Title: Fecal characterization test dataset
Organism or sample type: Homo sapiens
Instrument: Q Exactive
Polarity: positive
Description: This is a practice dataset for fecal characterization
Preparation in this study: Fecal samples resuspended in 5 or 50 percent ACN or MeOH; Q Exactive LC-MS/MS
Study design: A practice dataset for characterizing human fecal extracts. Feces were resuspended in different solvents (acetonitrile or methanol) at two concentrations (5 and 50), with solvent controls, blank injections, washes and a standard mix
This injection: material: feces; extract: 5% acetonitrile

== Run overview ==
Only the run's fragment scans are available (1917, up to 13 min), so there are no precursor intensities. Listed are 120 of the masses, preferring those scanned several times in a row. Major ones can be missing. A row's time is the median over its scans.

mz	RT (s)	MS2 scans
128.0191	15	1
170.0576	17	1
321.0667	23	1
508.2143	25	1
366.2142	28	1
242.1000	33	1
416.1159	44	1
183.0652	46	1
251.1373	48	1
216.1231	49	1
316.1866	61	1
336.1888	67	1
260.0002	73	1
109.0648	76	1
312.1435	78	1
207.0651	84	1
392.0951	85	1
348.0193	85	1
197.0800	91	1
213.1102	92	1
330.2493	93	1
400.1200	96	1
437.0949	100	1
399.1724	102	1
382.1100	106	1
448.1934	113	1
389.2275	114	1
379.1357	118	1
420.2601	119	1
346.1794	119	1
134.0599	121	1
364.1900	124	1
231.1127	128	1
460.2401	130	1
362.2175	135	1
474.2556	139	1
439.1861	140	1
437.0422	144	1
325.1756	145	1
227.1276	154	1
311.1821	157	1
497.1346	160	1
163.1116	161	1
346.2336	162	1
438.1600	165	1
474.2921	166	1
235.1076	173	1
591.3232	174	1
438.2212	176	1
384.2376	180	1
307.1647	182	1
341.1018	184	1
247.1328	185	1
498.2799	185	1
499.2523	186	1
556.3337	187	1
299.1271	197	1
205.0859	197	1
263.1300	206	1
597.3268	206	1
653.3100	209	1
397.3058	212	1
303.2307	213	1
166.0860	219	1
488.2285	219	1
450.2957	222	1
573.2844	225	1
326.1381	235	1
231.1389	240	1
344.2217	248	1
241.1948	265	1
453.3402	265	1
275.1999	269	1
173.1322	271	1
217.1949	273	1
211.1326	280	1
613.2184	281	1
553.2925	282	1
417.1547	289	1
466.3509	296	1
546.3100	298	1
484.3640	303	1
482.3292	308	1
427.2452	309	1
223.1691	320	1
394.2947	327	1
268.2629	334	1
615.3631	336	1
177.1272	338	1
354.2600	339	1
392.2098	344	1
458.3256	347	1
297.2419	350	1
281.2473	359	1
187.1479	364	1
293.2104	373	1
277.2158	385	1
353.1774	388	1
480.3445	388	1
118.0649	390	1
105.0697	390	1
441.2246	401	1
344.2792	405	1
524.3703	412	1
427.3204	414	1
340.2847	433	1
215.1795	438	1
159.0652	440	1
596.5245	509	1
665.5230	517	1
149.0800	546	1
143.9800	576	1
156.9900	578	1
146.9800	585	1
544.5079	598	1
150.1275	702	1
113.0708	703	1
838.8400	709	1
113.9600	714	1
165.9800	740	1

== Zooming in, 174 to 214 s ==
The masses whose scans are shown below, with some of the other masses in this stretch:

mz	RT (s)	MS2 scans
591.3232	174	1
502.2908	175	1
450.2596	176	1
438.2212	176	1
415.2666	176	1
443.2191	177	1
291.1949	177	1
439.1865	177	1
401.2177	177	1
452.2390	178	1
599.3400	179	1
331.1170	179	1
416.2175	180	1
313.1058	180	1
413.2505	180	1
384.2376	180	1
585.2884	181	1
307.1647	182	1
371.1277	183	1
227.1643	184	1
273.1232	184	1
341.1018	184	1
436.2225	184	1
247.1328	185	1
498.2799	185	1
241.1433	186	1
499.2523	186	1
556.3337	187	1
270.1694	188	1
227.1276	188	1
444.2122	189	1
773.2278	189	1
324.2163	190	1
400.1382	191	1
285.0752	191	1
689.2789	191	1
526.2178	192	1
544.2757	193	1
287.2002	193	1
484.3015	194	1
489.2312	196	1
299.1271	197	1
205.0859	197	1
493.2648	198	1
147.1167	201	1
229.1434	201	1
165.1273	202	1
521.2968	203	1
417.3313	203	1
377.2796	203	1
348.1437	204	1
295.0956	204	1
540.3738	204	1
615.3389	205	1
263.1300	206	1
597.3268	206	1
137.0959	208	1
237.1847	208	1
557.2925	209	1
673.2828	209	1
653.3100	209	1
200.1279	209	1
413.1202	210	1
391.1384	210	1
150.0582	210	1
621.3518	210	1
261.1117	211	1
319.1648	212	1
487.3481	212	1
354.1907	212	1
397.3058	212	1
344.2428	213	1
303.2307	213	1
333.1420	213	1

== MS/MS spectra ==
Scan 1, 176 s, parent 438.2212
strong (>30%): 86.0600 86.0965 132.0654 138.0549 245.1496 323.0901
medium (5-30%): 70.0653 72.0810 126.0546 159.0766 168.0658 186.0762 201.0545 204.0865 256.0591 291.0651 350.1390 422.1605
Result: By mass alone: 168.0658 C8H10NO3+, 159.0766 C6H11N2O3+, 138.0549 C7H8NO2+, 132.0654 C5H10NO3+, 86.0965 C5H12N+, 86.0600 C4H8NO+, 72.0810 C4H10N+, 70.0653 C4H8N+. Possible markers: 86.0965 (leucine or isoleucine immonium), 70.0653 (proline immonium).

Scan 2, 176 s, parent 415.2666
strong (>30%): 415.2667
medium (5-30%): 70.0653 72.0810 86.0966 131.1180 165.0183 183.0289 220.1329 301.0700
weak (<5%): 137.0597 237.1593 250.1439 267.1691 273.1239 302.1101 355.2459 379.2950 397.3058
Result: Neutral losses: C2H4O2 to 355.2459. By mass alone: 131.1180 C6H15N2O+, 86.0966 C5H12N+, 72.0810 C4H10N+, 70.0653 C4H8N+. Possible markers: 86.0966 (leucine or isoleucine immonium), 70.0653 (proline immonium).

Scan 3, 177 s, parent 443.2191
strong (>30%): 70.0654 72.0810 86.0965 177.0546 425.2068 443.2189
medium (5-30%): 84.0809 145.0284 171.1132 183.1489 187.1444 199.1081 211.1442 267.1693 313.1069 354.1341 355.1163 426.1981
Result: The ion is C24H31N2O6+. This scan alone may not settle the call.
Assigned peaks: 70.0654 C4H8N+; 72.0810 C4H10N+; 84.0809 C5H10N+; 86.0965 C5H12N+; 145.0284 C9H5O2+; 171.1132 C8H15N2O2+; 177.0546 C10H9O3+; 183.1489 C10H19N2O+; 187.1444 C9H19N2O2+; 199.1081 C9H15N2O3+; 211.1442 C11H19N2O2+; 267.1693 C14H23N2O3+; 313.1069 C18H17O5+; 354.1341 C20H20NO5+ (C4H11NO lost); 355.1163 C20H19O6+ (C4H12N2 lost); 425.2068 C24H29N2O5+ (H2O lost); 443.2189 precursor

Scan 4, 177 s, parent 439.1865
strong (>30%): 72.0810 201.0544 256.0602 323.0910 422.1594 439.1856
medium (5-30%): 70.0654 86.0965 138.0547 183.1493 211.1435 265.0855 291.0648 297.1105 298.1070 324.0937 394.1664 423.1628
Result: Ion C24H27N2O6+, likely [M+H]+ of C24H26N2O6; structure open.
Assigned peaks: 70.0654 C4H8N+; 72.0810 C4H10N+; 86.0965 C5H12N+; 138.0547 C7H8NO2+; 183.1493 C10H19N2O+; 201.0544 C12H9O3+; 211.1435 C11H19N2O2+; 256.0602 C14H10NO4+; 265.0855 C17H13O3+; 291.0648 C18H11O4+; 298.1070 C17H16NO4+; 323.0910 C19H15O5+; 394.1664 C23H24NO5+ (CH3NO lost); 422.1594 C24H24NO6+ (NH3 lost); 439.1856 precursor

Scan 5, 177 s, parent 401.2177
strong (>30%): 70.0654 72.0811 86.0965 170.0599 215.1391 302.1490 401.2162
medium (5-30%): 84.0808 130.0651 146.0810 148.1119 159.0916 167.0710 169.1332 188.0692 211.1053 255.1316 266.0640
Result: Tentative composition C21H29N4O4+.
Assigned peaks: 70.0654 C4H8N+; 72.0811 C4H10N+; 84.0808 C5H10N+; 86.0965 C5H12N+; 130.0651 C9H8N+; 146.0810 C6H12NO3+; 148.1119 C10H14N+; 159.0916 C10H11N2+; 167.0710 C9H11O3+; 169.1332 C9H17N2O+; 170.0599 C11H8NO+; 188.0692 C9H8N4O+•; 215.1391 C10H19N2O3+; 302.1490 C16H20N3O3+ (C5H9NO lost); 401.2162 precursor
Candidates for C21H28N4O4 [M+H]+, with the chance of each: 0.19 CC(C)C(N)C(=O)N1CCCC1C(=O)NC(Cc1c[nH]c2ccccc12)C(=O)O; 0.12 CC(C)C(NC(=O)C1CCCN1C(=O)C(N)Cc1c[nH]c2ccccc12)C(=O)O; 0.04 CCCC(N)C(=O)N1CCCC1C(=O)NC(Cc1c[nH]c2ccccc12)C(=O)O (in silico); 0.65 not listed

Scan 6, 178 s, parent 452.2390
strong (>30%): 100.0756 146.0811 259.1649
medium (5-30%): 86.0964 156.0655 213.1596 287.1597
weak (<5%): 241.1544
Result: Ion C22H34N3O7+, likely [M+H]+ of C22H33N3O7; structure open.
Assigned peaks: 86.0964 C5H12N+; 100.0756 C5H10NO+; 146.0811 C6H12NO3+; 156.0655 C7H10NO3+; 213.1596 C11H21N2O2+; 241.1544 C12H21N2O3+; 259.1649 C12H23N2O4+; 287.1597 C13H23N2O5+

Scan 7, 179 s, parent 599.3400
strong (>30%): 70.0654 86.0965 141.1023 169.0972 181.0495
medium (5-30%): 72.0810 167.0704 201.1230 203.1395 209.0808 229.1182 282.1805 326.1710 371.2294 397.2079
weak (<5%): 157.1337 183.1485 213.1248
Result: Ion C27H47N6O9+, likely [M+H]+ of C27H46N6O9; structure open. This scan alone may not settle the call.
Assigned peaks: 70.0654 C4H8N+; 72.0810 C4H10N+; 86.0965 C5H12N+; 141.1023 C7H13N2O+; 157.1337 C8H17N2O+; 167.0704 C9H11O3+; 169.0972 C8H13N2O2+; 181.0495 C9H9O4+; 183.1485 C10H19N2O+; 201.1230 C9H17N2O3+; 203.1395 C9H19N2O3+; 209.0808 C11H13O4+; 229.1182 C10H17N2O4+; 282.1805 C14H24N3O3+; 326.1710 C15H24N3O5+; 371.2294 C17H31N4O5+; 397.2079 C18H29N4O6+

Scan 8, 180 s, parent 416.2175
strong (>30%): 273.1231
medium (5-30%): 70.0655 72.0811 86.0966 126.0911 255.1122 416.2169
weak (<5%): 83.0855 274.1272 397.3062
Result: Ranked ion formulas (unconfirmed): C22H30N3O5+ 0.63. The first would be C22H29N3O5 as [M+H]+. Under C22H30N3O5+: fragment formulas: 273.1231 C15H17N2O3+, 255.1122 C15H15N2O2+, 126.0911 C7H12NO+, 86.0966 C5H12N+, 83.0855 C6H11+, 72.0811 C4H10N+, 70.0655 C4H8N+.

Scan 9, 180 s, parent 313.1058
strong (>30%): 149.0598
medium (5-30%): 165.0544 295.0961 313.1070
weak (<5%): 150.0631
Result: Ion C18H17O5+, likely [M+H]+ of C18H16O5; structure open.
Assigned peaks: 149.0598 C9H9O2+; 165.0544 C9H9O3+; 295.0961 C18H15O4+ (H2O lost); 313.1070 precursor

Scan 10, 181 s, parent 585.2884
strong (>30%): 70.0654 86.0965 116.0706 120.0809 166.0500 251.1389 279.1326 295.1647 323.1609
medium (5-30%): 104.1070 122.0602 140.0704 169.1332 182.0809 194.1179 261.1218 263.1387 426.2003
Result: By mass alone: 140.0704 C7H10NO2+, 122.0602 C7H8NO+, 120.0809 C8H10N+, 116.0706 C5H10NO2+, 104.1070 C5H14NO+, 86.0965 C5H12N+, 70.0654 C4H8N+. Possible markers: 120.0809 (phenylalanine immonium), 104.1070 (choline), 86.0965 (leucine or isoleucine immonium).

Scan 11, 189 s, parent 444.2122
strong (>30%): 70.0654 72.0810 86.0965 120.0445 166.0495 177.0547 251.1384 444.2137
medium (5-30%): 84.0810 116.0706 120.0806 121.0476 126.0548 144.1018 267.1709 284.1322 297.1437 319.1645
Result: Ion C23H30N3O6+, likely [M+H]+ of C23H29N3O6; structure open.
Assigned peaks: 70.0654 C4H8N+; 72.0810 C4H10N+; 84.0810 C5H10N+; 86.0965 C5H12N+; 116.0706 C5H10NO2+; 120.0445 C7H6NO+; 120.0806 C8H10N+; 126.0548 C6H8NO2+; 144.1018 C7H14NO2+; 166.0495 C8H8NO3+; 177.0547 C10H9O3+; 251.1384 C13H19N2O3+; 267.1709 C14H23N2O3+; 297.1437 C14H21N2O5+; 319.1645 C17H23N2O4+; 444.2137 precursor

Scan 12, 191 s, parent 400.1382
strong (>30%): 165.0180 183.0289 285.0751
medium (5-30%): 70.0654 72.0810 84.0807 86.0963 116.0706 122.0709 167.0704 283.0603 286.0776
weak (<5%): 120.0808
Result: Ion C21H22NO7+, likely [M+H]+ of C21H21NO7; structure open.
Assigned peaks: 70.0654 C4H8N+; 72.0810 C4H10N+; 84.0807 C5H10N+; 86.0963 C5H12N+; 116.0706 C5H10NO2+; 120.0808 C8H10N+; 165.0180 C8H5O4+; 167.0704 C9H11O3+; 183.0289 C8H7O5+; 283.0603 C16H11O5+; 285.0751 C16H13O5+
Candidates for C21H21NO7 [M+H]+, with the chance of each: 0.15 O=C1CC(c2ccc(O)cc2)Oc2cc(O)c(CN3CCCC3C(=O)O)c(O)c21 (in silico); 0.85 not listed

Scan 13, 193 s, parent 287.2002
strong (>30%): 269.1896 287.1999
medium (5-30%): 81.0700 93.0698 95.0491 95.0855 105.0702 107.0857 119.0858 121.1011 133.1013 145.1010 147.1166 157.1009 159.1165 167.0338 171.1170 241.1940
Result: Neutral losses: H2O to 269.1896, CH2O2 to 241.1940. By mass alone: 171.1170 C13H15+, 159.1165 C12H15+, 157.1009 C12H13+, 147.1166 C11H15+, 145.1010 C11H13+, 133.1013 C10H13+, 121.1011 C9H13+, 119.0858 C9H11+, 107.0857 C8H11+, 105.0702 C8H9+, 95.0855 C7H11+, 95.0491 C6H7O+, 93.0698 C7H9+, 81.0700 C6H9+.

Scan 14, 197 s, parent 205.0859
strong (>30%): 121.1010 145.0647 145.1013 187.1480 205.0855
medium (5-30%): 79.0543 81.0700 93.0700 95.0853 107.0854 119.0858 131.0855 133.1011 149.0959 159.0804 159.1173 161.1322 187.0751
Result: The ion is C12H13O3+.
Assigned peaks: 79.0543 C6H7+; 81.0700 C6H9+; 93.0700 C7H9+; 107.0854 C8H11+ (C4H2O3 lost); 119.0858 C9H11+ (C3H2O3 lost); 121.1010 C9H13+ (C3O3 lost); 131.0855 C10H11+ (C2H2O3 lost); 133.1011 C10H13+ (C2O3 lost); 145.0647 C10H9O+ (C2H4O2 lost); 149.0959 C10H13O+ (C2O2 lost); 159.0804 C11H11O+ (CH2O2 lost); 187.0751 C12H11O2+ (H2O lost); 205.0855 precursor

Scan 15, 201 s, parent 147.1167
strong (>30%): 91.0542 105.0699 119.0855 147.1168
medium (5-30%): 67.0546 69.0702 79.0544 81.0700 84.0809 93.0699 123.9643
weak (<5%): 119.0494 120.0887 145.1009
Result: The ion is C11H15+. May be an in-source fragment.
Assigned peaks: 67.0546 C5H7+ (C6H8 lost); 69.0702 C5H9+ (C6H6 lost); 79.0544 C6H7+ (C5H8 lost); 81.0700 C6H9+ (C5H6 lost); 91.0542 C7H7+ (C4H8 lost); 93.0699 C7H9+ (C4H6 lost); 105.0699 C8H9+ (C3H6 lost); 119.0855 C9H11+ (C2H4 lost); 147.1168 precursor

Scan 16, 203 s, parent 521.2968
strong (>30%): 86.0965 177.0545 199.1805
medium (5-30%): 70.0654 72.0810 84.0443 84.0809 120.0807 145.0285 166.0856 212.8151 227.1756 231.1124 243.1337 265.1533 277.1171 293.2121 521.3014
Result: Ion C26H41N4O7+, likely [M+H]+ of C26H40N4O7; structure open.
Assigned peaks: 70.0654 C4H8N+; 72.0810 C4H10N+; 84.0443 C4H6NO+; 84.0809 C5H10N+; 86.0965 C5H12N+; 120.0807 C8H10N+; 145.0285 C9H5O2+; 166.0856 C9H12NO2+; 177.0545 C10H9O3+; 199.1805 C11H23N2O+; 227.1756 C12H23N2O2+; 231.1124 C13H15N2O2+; 243.1337 C11H19N2O4+; 277.1171 C14H17N2O4+; 293.2121 C18H29O3+; 521.3014 precursor
Candidates for C26H40N4O7 [M+H]+, with the chance of each: 0.11 CCC(C)C(N)C(=O)NC(C(=O)NC(CCC(=O)O)C(=O)NC(Cc1ccccc1)C(=O)O)C(C)CC (in silico); 0.04 CCC(C)C(N)C(=O)NC(CC(C)C)C(=O)NC(CCC(=O)O)C(=O)NC(Cc1ccccc1)C(=O)O (in silico); 0.04 CCC(C)C(NC(=O)C(N)CC(C)C)C(=O)NC(CCC(=O)O)C(=O)NC(Cc1ccccc1)C(=O)O (in silico); 0.81 not listed

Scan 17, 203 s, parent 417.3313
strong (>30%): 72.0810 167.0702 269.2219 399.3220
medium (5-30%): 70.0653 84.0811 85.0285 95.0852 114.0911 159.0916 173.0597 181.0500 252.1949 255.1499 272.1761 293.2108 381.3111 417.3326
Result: Ion C22H45N2O5+; neutral C22H44N2O5, RDBE 2; structure open.
Assigned peaks: 70.0653 C4H8N+; 72.0810 C4H10N+; 84.0811 C5H10N+; 85.0285 C4H5O2+; 95.0852 C7H11+; 114.0911 C6H12NO+; 159.0916 C10H11N2+; 167.0702 C9H11O3+; 173.0597 C11H9O2+; 181.0500 C9H9O4+; 269.2219 C15H29N2O2+; 381.3111 C22H41N2O3+ (2 H2O lost); 399.3220 C22H43N2O4+ (H2O lost); 417.3326 precursor

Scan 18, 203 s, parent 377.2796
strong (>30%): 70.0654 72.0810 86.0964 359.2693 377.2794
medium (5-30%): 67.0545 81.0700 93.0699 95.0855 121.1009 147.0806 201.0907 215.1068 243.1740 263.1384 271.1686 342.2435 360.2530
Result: The ion is C22H37N2O3+.
Assigned peaks: 67.0545 C5H7+; 70.0654 C4H8N+; 72.0810 C4H10N+; 81.0700 C6H9+; 86.0964 C5H12N+; 93.0699 C7H9+; 95.0855 C7H11+; 121.1009 C9H13+; 147.0806 C10H11O+; 201.0907 C13H13O2+; 243.1740 C17H23O+; 263.1384 C14H19N2O3+; 342.2435 C22H32NO2+ (H2O + NH3 lost); 359.2693 C22H35N2O2+ (H2O lost); 360.2530 C22H34NO3+ (NH3 lost); 377.2794 precursor

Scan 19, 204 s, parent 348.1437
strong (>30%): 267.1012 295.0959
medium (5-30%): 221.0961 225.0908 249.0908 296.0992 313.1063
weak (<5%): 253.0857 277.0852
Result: The ion is C18H22NO6+.
Assigned peaks: 221.0961 C16H13O+; 225.0908 C15H13O2+; 249.0908 C17H13O2+; 253.0857 C16H13O3+; 267.1012 C17H15O3+; 277.0852 C18H13O3+; 295.0959 C18H15O4+ (2 H2O + NH3 lost); 313.1063 C18H17O5+ (H2O + NH3 lost)

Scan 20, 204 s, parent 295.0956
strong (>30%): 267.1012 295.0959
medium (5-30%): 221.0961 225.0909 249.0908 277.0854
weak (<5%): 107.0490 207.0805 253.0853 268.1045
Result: The ion is C18H15O4+.
Assigned peaks: 107.0490 C7H7O+; 207.0805 C15H11O+ (C3H4O3 lost); 221.0961 C16H13O+ (C2H2O3 lost); 225.0909 C15H13O2+ (C3H2O2 lost); 249.0908 C17H13O2+ (CH2O2 lost); 253.0853 C16H13O3+ (C2H2O lost); 267.1012 C17H15O3+ (CO lost); 277.0854 C18H13O3+ (H2O lost); 295.0959 precursor

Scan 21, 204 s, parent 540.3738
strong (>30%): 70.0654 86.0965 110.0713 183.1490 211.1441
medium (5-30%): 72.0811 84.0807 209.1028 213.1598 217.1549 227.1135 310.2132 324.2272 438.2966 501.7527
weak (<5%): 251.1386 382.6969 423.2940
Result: By mass alone: 110.0713 C5H8N3+, 86.0965 C5H12N+, 84.0807 C5H10N+, 72.0811 C4H10N+, 70.0654 C4H8N+. Possible markers: 110.0713 (histidine immonium), 86.0965 (leucine or isoleucine immonium), 70.0654 (proline immonium).

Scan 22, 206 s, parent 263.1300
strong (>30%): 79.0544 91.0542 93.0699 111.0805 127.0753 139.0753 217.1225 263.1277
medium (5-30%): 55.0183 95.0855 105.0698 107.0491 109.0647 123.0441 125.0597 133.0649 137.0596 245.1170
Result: By mass alone: 127.0753 C7H11O2+, 111.0805 C7H11O+, 105.0698 C8H9+, 95.0855 C7H11+, 93.0699 C7H9+, 91.0542 C7H7+, 79.0544 C6H7+, 55.0183 C3H3O+. Possible markers: 91.0542 (benzyl or tropylium).

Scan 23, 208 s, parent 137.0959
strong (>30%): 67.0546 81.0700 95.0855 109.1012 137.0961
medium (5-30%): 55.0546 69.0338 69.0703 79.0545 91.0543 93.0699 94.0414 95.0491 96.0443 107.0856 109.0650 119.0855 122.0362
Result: The ion is C9H13O+.
Assigned peaks: 55.0546 C4H7+ (C5H6O lost); 67.0546 C5H7+ (C4H6O lost); 69.0338 C4H5O+ (C5H8 lost); 69.0703 C5H9+ (C4H4O lost); 79.0545 C6H7+ (C3H6O lost); 81.0700 C6H9+ (C3H4O lost); 91.0543 C7H7+ (C2H6O lost); 93.0699 C7H9+ (C2H4O lost); 94.0414 C6H6O+•; 95.0491 C6H7O+ (C3H6 lost); 95.0855 C7H11+ (C2H2O lost); 107.0856 C8H11+ (CH2O lost); 109.0650 C7H9O+ (C2H4 lost); 109.1012 C8H13+ (CO lost); 119.0855 C9H11+ (H2O lost); 137.0961 precursor

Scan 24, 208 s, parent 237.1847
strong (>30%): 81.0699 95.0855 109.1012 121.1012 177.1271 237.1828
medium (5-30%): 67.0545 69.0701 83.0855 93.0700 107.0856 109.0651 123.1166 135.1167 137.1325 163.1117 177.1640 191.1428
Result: The ion is C15H25O2+.
Assigned peaks: 67.0545 C5H7+; 69.0701 C5H9+; 81.0699 C6H9+; 83.0855 C6H11+; 93.0700 C7H9+; 95.0855 C7H11+; 107.0856 C8H11+; 109.0651 C7H9O+; 109.1012 C8H13+; 121.1012 C9H13+; 123.1166 C9H15+; 135.1167 C10H15+; 137.1325 C10H17+; 163.1117 C11H15O+ (C4H10O lost); 177.1271 C12H17O+ (C3H8O lost); 177.1640 C13H21+ (C2H4O2 lost); 191.1428 C13H19O+ (C2H6O lost); 237.1828 precursor

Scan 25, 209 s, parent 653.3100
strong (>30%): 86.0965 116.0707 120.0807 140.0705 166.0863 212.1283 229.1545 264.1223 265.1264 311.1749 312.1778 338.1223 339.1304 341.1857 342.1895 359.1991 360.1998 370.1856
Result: By mass alone: 140.0705 C7H10NO2+, 120.0807 C8H10N+, 116.0707 C5H10NO2+, 86.0965 C5H12N+. Possible markers: 120.0807 (phenylalanine immonium), 86.0965 (leucine or isoleucine immonium).

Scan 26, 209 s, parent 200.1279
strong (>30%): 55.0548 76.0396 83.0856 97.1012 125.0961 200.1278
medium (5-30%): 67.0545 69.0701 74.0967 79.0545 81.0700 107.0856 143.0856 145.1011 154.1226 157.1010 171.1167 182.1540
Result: The ion is C10H18NO3+.
Assigned peaks: 55.0548 C4H7+; 67.0545 C5H7+; 69.0701 C5H9+; 74.0967 C4H12N+; 76.0396 C2H6NO2+; 79.0545 C6H7+; 81.0700 C6H9+; 83.0856 C6H11+; 97.1012 C7H13+; 107.0856 C8H11+ (C2H7NO3 lost); 125.0961 C8H13O+ (C2H5NO2 lost); 154.1226 C9H16NO+ (CH2O2 lost); 200.1278 precursor

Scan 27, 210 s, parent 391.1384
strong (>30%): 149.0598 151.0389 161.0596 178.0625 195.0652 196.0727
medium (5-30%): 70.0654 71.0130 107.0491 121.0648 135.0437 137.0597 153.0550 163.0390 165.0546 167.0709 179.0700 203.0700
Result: Best formula C20H22O8 as [M+H]+; not identified further.
Assigned peaks: 71.0130 C3H3O2+; 107.0491 C7H7O+; 121.0648 C8H9O+; 135.0437 C8H7O2+; 137.0597 C8H9O2+; 149.0598 C9H9O2+; 151.0389 C8H7O3+; 153.0550 C8H9O3+; 161.0596 C10H9O2+; 163.0390 C9H7O3+; 165.0546 C9H9O3+; 167.0709 C9H11O3+; 178.0625 C10H10O3+•; 179.0700 C10H11O3+; 195.0652 C10H11O4+; 196.0727 C10H12O4+•; 203.0700 C12H11O3+

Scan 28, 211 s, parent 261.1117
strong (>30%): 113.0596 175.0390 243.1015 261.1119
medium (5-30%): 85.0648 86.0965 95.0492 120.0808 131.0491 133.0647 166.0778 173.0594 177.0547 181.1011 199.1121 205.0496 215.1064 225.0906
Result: Level 4: C15H17O4+.
Assigned peaks: 85.0648 C5H9O+; 95.0492 C6H7O+; 113.0596 C6H9O2+; 131.0491 C9H7O+; 133.0647 C9H9O+; 166.0778 C13H10+•; 173.0594 C11H9O2+ (C4H8O2 lost); 175.0390 C10H7O3+ (C5H10O lost); 177.0547 C10H9O3+ (C5H8O lost); 181.1011 C14H13+ (CH4O4 lost); 199.1121 C14H15O+ (CH2O3 lost); 205.0496 C11H9O4+ (C4H8 lost); 215.1064 C14H15O2+ (CH2O2 lost); 225.0906 C15H13O2+ (2 H2O lost); 243.1015 C15H15O3+ (H2O lost); 261.1119 precursor

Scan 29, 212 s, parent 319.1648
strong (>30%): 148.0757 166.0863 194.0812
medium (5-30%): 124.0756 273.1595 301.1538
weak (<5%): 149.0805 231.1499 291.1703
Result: Ion C17H23N2O4+, likely [M+H]+ of C17H22N2O4; structure open.
Assigned peaks: 124.0756 C7H10NO+; 148.0757 C9H10NO+; 166.0863 C9H12NO2+; 194.0812 C10H12NO3+; 231.1499 C14H19N2O+ (C3H4O3 lost); 273.1595 C16H21N2O2+ (CH2O2 lost); 291.1703 C16H23N2O3+ (CO lost); 301.1538 C17H21N2O3+ (H2O lost)

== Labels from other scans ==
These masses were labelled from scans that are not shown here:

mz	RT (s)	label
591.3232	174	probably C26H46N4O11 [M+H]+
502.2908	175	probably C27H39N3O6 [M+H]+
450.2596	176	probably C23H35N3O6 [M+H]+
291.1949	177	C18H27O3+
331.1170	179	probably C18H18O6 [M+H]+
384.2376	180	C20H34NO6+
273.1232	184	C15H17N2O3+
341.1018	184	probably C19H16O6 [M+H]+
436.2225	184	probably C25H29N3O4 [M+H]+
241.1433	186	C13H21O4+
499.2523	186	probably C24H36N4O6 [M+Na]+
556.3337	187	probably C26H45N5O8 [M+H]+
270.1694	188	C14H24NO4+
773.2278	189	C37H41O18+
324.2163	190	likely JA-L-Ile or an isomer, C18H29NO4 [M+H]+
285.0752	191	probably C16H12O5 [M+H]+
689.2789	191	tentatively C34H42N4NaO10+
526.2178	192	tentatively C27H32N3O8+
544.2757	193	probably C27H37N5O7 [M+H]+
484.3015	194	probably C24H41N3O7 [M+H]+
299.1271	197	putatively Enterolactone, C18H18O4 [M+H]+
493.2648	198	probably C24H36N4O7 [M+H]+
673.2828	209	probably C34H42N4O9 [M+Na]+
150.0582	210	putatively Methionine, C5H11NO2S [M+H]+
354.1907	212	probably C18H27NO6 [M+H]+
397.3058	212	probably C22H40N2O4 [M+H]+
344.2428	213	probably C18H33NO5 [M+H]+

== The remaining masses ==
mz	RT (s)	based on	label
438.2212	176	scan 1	unlabelled
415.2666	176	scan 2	unlabelled
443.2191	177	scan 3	probably C24H31N2O6+
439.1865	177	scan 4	probably C24H26N2O6 [M+H]+
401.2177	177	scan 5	tentatively C21H29N4O4+
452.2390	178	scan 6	probably C22H33N3O7 [M+H]+
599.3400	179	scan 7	probably C27H46N6O9 [M+H]+
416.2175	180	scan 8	unlabelled
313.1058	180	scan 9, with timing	probably [M+H-H2O]+ of the molecule that gives 331.1170 (C18H18O6)
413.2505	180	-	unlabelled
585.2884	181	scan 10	unlabelled
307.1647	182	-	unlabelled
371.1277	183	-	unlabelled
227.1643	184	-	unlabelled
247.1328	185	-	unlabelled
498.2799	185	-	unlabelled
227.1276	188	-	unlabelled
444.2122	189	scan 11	probably C23H29N3O6 [M+H]+
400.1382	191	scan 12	probably C21H21NO7 [M+H]+
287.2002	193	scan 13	unlabelled
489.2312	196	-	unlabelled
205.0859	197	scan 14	C12H13O3+
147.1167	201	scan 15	C11H15+
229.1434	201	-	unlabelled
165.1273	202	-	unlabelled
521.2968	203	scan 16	probably C26H40N4O7 [M+H]+
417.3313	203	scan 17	C22H45N2O5+
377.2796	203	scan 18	C22H37N2O3+
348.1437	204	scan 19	C18H22NO6+
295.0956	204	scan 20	C18H15O4+
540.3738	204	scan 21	unlabelled
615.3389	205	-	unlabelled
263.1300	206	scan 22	unlabelled
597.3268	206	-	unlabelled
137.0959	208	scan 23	C9H13O+
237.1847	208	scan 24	C15H25O2+
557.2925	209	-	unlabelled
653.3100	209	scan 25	unlabelled
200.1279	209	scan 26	C10H18NO3+
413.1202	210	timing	probably [M+Na]+ of the molecule that gives 391.1384 (C20H22O8)
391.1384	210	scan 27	probably C20H22O8 [M+H]+
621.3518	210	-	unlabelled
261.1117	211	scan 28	C15H17O4+
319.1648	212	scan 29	probably C17H22N2O4 [M+H]+
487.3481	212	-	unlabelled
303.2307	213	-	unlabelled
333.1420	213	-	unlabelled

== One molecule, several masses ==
- At 179 s, 2 masses probably come from one molecule, C18H18O6: 331.1170 [M+H]+ and 313.1058 [M+H-H2O]+.
- At 210 s, 2 masses probably come from one molecule, C20H22O8: 391.1384 [M+H]+ and 413.1202 [M+Na]+.